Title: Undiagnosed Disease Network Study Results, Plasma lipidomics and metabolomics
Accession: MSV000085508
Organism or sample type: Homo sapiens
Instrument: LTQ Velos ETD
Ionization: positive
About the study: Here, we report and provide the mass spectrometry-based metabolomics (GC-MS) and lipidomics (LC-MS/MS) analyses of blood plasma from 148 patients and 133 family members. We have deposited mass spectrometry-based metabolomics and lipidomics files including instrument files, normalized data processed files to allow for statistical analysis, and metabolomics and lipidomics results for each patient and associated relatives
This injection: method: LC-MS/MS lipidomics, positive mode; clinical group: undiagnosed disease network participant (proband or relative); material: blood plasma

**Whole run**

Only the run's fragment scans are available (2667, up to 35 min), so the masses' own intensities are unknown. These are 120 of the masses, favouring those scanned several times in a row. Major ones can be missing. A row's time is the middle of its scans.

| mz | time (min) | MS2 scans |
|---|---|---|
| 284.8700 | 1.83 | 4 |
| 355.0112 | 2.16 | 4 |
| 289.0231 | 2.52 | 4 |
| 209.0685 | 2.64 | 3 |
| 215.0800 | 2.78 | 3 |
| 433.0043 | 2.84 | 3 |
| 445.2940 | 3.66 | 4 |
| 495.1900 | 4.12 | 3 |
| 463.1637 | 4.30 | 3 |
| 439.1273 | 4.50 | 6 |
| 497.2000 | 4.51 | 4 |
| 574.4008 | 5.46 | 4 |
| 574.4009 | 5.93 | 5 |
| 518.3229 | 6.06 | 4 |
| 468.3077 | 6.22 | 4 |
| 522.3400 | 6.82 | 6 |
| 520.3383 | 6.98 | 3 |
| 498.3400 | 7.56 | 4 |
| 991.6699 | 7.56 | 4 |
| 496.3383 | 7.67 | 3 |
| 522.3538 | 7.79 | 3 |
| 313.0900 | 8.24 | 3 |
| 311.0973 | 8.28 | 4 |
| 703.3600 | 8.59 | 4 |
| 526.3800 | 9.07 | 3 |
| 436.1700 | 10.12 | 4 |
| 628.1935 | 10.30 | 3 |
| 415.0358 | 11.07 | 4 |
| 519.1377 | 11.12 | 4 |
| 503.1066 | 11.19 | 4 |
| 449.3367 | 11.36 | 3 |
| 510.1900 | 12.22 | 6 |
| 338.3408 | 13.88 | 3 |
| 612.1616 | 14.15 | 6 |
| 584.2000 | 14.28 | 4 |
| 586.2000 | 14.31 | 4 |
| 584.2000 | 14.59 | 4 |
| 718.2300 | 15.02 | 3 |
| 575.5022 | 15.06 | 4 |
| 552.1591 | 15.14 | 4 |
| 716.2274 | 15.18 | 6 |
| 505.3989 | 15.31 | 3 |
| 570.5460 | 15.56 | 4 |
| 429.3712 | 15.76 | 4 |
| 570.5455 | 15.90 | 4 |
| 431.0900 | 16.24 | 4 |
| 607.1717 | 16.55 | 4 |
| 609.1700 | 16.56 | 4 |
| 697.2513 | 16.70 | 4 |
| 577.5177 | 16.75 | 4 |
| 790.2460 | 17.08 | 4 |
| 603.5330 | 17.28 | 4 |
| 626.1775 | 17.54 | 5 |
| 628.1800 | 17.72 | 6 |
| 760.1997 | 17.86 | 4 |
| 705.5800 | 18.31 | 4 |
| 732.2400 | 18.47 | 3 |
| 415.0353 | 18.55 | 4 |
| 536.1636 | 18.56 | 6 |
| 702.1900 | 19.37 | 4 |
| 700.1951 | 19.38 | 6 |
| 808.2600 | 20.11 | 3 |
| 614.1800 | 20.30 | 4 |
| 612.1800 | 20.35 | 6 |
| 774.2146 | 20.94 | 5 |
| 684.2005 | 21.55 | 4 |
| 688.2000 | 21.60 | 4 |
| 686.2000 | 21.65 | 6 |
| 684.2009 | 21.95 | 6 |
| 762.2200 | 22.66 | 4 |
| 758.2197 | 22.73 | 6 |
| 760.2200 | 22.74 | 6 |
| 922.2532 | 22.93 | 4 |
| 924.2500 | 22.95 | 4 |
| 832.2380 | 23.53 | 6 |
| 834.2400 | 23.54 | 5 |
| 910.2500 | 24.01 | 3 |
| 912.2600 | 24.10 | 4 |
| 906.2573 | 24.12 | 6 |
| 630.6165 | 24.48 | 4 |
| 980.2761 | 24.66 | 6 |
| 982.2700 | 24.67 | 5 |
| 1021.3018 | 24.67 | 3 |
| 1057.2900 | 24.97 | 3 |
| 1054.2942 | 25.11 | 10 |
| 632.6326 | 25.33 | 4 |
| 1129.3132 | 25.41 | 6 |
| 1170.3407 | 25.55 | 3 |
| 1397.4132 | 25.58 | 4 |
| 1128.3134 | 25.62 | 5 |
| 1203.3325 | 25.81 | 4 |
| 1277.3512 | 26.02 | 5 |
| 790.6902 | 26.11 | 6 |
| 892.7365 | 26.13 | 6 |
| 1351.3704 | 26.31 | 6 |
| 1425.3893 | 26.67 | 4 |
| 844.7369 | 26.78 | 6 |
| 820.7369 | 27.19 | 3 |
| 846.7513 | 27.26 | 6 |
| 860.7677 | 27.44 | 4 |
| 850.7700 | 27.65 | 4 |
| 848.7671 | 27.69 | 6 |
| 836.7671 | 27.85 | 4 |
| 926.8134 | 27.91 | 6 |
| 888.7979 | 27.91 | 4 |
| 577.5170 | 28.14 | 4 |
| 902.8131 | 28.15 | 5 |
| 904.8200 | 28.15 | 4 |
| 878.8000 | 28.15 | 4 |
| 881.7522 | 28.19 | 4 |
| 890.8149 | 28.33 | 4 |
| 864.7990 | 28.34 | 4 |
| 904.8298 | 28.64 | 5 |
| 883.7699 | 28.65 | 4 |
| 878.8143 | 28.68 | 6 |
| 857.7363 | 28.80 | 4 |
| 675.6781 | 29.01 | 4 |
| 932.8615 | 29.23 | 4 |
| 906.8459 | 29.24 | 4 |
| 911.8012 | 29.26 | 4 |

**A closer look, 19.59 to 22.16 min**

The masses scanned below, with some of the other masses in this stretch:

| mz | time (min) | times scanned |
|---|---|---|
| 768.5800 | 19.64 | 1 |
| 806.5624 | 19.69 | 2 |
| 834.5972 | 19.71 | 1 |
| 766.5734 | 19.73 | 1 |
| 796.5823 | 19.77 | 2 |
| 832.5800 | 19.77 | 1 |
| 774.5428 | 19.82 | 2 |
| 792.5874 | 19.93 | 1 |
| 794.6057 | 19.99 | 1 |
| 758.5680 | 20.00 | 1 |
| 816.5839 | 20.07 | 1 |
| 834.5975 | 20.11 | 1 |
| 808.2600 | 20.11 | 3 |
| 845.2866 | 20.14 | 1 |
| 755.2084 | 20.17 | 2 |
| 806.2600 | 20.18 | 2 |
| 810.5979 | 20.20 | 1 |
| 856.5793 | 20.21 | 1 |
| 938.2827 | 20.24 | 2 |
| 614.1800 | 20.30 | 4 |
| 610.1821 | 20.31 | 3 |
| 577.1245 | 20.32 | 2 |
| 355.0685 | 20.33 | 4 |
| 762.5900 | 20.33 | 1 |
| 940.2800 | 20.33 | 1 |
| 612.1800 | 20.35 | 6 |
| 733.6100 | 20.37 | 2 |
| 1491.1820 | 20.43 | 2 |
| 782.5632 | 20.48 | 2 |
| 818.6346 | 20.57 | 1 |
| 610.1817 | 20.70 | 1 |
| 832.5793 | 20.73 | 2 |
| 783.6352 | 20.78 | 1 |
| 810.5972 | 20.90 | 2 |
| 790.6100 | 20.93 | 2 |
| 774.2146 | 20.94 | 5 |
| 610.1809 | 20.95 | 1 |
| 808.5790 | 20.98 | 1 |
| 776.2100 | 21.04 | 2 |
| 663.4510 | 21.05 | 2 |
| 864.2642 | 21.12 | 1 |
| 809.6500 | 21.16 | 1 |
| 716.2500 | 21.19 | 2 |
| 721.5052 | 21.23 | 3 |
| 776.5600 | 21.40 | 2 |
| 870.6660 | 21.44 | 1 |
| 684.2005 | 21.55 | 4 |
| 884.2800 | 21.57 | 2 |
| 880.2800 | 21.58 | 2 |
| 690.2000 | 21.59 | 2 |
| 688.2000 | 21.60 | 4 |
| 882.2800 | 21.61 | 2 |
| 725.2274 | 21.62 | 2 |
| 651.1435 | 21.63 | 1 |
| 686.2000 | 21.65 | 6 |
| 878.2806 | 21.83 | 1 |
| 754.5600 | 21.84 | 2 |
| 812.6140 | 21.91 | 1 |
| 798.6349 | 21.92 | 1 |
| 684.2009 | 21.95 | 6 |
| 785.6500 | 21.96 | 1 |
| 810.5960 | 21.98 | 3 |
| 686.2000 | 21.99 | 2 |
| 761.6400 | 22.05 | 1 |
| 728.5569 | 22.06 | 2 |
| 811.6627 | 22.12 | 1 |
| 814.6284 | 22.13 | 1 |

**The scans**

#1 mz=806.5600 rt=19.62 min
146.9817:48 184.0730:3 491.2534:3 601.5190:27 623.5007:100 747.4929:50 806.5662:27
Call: Best ion formula, uncertain: C44H82NNaO8P+. Confidence 0.72. Likely class: Glycerophospholipids. A better scan would help confirm this.

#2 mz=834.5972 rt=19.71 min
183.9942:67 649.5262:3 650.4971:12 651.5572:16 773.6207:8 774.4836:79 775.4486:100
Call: Best ion formula, uncertain: C48H85NO8P+. A better scan would help confirm this. Much of the strong signal is not assigned to this ion.

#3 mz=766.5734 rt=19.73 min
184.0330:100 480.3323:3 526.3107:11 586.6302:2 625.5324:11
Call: Best ion formula, uncertain: C44H81NO7P+. A better scan would help confirm this. Much of the strong signal is not assigned to this ion.

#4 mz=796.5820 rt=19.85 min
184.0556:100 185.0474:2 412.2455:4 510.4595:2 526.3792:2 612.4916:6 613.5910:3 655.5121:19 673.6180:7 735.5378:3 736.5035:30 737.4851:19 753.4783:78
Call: Best ion formula, uncertain: C45H83NO8P+. A better scan would help confirm this. Much of the strong signal is not assigned to this ion.

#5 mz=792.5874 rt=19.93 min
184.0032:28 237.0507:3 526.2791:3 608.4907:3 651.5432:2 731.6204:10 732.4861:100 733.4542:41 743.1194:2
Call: Best ion formula, uncertain: C46H83NO7P+. Much of the strong signal is not assigned to this ion.

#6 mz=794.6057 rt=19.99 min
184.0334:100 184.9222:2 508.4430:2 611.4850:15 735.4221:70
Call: Best ion formula, uncertain: C46H85NO7P+. A better scan would help confirm this. Much of the strong signal is not assigned to this ion.

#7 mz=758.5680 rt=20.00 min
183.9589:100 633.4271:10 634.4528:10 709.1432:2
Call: Best ion formula, uncertain: C42H81NO8P+. A better scan would help confirm this. Much of the strong signal is not assigned to this ion.

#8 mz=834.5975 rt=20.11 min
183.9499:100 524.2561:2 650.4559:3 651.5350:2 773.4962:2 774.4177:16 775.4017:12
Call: Best ion formula, uncertain: C48H85NO8P+. A better scan would help confirm this. Much of the strong signal is not assigned to this ion.

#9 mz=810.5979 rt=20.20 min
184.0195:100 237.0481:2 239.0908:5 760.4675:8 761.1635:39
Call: Best ion formula, uncertain: C46H85NO8P+. Much of the strong signal is not assigned to this ion.

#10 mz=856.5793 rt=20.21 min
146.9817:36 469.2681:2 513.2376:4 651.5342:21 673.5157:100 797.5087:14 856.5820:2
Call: Peaks explained: 797.5087 C45H75NaO8P+, 513.2376 C27H39NaO6P+, 146.9817 C2H5NaO4P+. Tentatively the lipid PC 40:6 (C48H84NO8P, [M+Na]+). Confidence 0.61.

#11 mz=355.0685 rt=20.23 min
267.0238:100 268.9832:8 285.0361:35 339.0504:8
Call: Reads as siloxane background ion. A better scan would help confirm this. Confidence 0.93.

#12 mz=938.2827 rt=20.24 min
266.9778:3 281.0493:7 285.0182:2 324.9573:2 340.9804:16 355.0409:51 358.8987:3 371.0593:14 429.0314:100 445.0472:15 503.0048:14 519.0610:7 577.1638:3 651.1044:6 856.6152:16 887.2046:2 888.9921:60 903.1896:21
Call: Reads as siloxane background ion. A better scan would help confirm this. Confidence 0.93.

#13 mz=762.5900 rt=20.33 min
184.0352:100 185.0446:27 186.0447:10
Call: Best ion formula, uncertain: C42H83NO8P+. What was isolated is the M+2 isotope of that ion.

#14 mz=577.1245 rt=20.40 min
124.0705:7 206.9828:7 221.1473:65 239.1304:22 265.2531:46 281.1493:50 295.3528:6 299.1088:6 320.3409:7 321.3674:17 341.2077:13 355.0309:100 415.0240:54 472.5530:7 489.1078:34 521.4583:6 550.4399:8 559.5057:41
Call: Reads as siloxane background ion. A better scan would help confirm this. Confidence 0.93.

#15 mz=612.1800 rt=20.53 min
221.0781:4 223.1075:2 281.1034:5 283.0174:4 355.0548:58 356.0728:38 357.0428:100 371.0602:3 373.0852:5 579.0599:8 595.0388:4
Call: Reads as siloxane background ion. A better scan would help confirm this. Confidence 0.93.

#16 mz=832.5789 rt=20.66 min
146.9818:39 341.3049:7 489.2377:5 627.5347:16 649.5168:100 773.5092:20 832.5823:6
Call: Peaks explained: 773.5092 C43H75NaO8P+, 627.5347 C41H71O4+, 489.2377 C25H39NaO6P+, 341.3049 C21H41O3+, 146.9818 C2H5NaO4P+. Tentatively the lipid PC 38:4 (C46H84NO8P, [M+Na]+). Confidence 0.50.

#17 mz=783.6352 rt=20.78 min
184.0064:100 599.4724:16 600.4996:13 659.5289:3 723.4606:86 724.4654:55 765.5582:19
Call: Best ion formula, uncertain: C45H88N2O6P+. A better scan would help confirm this. Much of the strong signal is not assigned to this ion.

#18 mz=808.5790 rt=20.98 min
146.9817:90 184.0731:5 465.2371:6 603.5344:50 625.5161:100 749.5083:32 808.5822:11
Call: Best ion formula, uncertain: C44H84NNaO8P+. Confidence 0.64. Likely class: Glycerophospholipids.

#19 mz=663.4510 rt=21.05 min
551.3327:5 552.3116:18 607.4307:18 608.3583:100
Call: The ion is C42H64O4P+. A better scan would help confirm this. Much of the strong signal is not assigned to this ion.

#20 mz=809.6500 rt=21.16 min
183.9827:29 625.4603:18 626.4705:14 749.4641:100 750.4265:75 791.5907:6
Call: Best ion formula, uncertain: C47H90N2O6P+. A better scan would help confirm this. Much of the strong signal is not assigned to this ion.

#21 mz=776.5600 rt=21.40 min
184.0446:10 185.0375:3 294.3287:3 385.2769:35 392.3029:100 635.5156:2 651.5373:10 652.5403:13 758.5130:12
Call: Best ion formula, uncertain: C45H79NO7P+. A better scan would help confirm this. Confidence 0.68.

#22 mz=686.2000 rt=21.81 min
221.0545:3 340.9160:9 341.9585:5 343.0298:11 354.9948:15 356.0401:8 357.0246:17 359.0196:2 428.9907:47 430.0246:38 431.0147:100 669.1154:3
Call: Reads as siloxane background ion. A better scan would help confirm this. Confidence 0.93.

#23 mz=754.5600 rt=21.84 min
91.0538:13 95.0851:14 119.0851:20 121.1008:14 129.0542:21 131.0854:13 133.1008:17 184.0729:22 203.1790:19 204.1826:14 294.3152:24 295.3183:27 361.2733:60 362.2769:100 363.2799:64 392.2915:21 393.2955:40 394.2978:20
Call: By mass alone: 133.1008 C10H13+, 121.1008 C9H13+, 119.0851 C9H11+, 95.0851 C7H11+, 91.0538 C7H7+.

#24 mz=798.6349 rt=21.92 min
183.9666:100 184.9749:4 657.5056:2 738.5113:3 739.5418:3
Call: Best ion formula, uncertain: C46H89NO7P+. A better scan would help confirm this. Much of the strong signal is not assigned to this ion.

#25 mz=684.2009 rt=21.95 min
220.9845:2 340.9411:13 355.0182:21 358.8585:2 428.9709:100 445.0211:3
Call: Reads as siloxane background ion. A better scan would help confirm this. Confidence 0.93.

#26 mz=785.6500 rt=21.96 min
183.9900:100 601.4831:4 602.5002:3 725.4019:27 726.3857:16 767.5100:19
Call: Best ion formula, uncertain: C45H90N2O6P+. Much of the strong signal is not assigned to this ion.

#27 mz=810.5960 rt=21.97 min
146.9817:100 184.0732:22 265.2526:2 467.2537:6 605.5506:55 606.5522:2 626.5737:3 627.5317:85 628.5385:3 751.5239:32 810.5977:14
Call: The ion is C44H86NNaO8P+. A better scan would help confirm this. Confidence 0.93.

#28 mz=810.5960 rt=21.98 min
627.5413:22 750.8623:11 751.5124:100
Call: Best ion formula, uncertain: C44H86NNaO8P+.

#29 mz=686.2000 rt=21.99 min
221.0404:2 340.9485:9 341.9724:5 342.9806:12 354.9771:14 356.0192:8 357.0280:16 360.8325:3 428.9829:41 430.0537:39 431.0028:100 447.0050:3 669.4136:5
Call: Reads as siloxane background ion. A better scan would help confirm this. Confidence 0.93.

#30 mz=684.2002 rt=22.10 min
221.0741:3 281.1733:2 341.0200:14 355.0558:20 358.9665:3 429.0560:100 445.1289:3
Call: Reads as siloxane background ion. A better scan would help confirm this. Confidence 0.93.

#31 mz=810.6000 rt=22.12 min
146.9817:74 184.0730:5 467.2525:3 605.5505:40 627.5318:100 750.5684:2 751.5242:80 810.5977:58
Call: Best ion formula, uncertain: C44H86NNaO8P+. A better scan would help confirm this. Confidence 0.71.

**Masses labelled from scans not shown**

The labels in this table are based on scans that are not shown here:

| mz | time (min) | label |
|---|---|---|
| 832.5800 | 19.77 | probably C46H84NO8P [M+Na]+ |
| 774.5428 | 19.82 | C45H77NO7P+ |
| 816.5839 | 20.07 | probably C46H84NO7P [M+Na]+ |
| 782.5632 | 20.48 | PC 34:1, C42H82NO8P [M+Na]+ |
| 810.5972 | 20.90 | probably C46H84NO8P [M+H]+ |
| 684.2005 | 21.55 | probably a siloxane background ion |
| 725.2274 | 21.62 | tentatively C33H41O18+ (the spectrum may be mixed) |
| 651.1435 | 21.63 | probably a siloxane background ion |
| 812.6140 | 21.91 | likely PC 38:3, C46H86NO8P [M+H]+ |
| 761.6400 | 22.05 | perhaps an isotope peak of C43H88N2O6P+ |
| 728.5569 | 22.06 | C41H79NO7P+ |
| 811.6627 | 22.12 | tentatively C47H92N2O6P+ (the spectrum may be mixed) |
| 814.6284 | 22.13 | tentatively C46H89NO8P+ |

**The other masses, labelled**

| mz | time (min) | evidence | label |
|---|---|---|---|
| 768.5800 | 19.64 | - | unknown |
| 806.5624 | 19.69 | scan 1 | tentatively C44H82NNaO8P+ |
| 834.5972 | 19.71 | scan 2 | tentatively C48H85NO8P+ (the spectrum may be mixed) |
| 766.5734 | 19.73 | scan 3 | tentatively C44H81NO7P+ (the spectrum may be mixed) |
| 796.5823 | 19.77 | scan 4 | tentatively C45H83NO8P+ (the spectrum may be mixed) |
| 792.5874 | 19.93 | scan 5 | tentatively C46H83NO7P+ (the spectrum may be mixed) |
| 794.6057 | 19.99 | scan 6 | tentatively C46H85NO7P+ (the spectrum may be mixed) |
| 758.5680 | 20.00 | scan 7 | tentatively C42H81NO8P+ (the spectrum may be mixed) |
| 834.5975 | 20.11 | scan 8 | tentatively C48H85NO8P+ (the spectrum may be mixed) |
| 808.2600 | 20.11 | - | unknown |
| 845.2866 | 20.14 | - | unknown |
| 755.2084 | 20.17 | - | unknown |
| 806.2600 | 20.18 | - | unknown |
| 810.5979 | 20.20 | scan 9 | tentatively C46H85NO8P+ (the spectrum may be mixed) |
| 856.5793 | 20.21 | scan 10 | tentatively PC 40:6, C48H84NO8P [M+Na]+ |
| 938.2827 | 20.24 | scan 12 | probably a siloxane background ion |
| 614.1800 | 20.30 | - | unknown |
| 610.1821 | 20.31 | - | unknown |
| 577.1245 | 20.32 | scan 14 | probably a siloxane background ion |
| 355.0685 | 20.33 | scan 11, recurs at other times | probably a siloxane background ion (perhaps background, or a peak's tail) |
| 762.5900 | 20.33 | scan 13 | perhaps an isotope peak of C42H83NO8P+ |
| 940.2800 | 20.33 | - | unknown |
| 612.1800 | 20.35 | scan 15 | probably a siloxane background ion |
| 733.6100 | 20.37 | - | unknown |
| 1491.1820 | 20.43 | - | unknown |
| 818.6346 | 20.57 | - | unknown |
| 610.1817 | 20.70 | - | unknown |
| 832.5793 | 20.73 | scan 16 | tentatively PC 38:4, C46H84NO8P [M+Na]+ |
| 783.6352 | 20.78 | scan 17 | tentatively C45H88N2O6P+ (the spectrum may be mixed) |
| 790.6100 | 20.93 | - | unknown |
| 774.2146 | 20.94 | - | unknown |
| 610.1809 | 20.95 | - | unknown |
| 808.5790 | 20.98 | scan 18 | tentatively C44H84NNaO8P+ |
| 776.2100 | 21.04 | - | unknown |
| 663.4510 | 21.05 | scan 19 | probably C42H64O4P+ (the spectrum may be mixed) |
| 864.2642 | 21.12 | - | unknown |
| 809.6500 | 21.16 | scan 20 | tentatively C47H90N2O6P+ (the spectrum may be mixed) |
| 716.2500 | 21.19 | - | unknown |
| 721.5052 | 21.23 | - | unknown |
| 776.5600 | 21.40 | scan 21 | tentatively C45H79NO7P+ |
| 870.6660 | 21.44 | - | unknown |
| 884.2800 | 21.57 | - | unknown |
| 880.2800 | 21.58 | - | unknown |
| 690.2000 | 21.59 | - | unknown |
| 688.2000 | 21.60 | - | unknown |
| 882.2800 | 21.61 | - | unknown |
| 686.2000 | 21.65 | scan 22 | probably a siloxane background ion |
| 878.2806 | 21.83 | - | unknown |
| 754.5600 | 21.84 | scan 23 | unknown |
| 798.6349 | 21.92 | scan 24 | tentatively C46H89NO7P+ (the spectrum may be mixed) |
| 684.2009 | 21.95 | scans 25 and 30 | probably a siloxane background ion |
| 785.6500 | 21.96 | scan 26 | tentatively C45H90N2O6P+ (the spectrum may be mixed) |
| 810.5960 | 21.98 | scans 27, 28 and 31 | probably C44H86NNaO8P+ |
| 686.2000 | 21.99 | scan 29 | probably a siloxane background ion |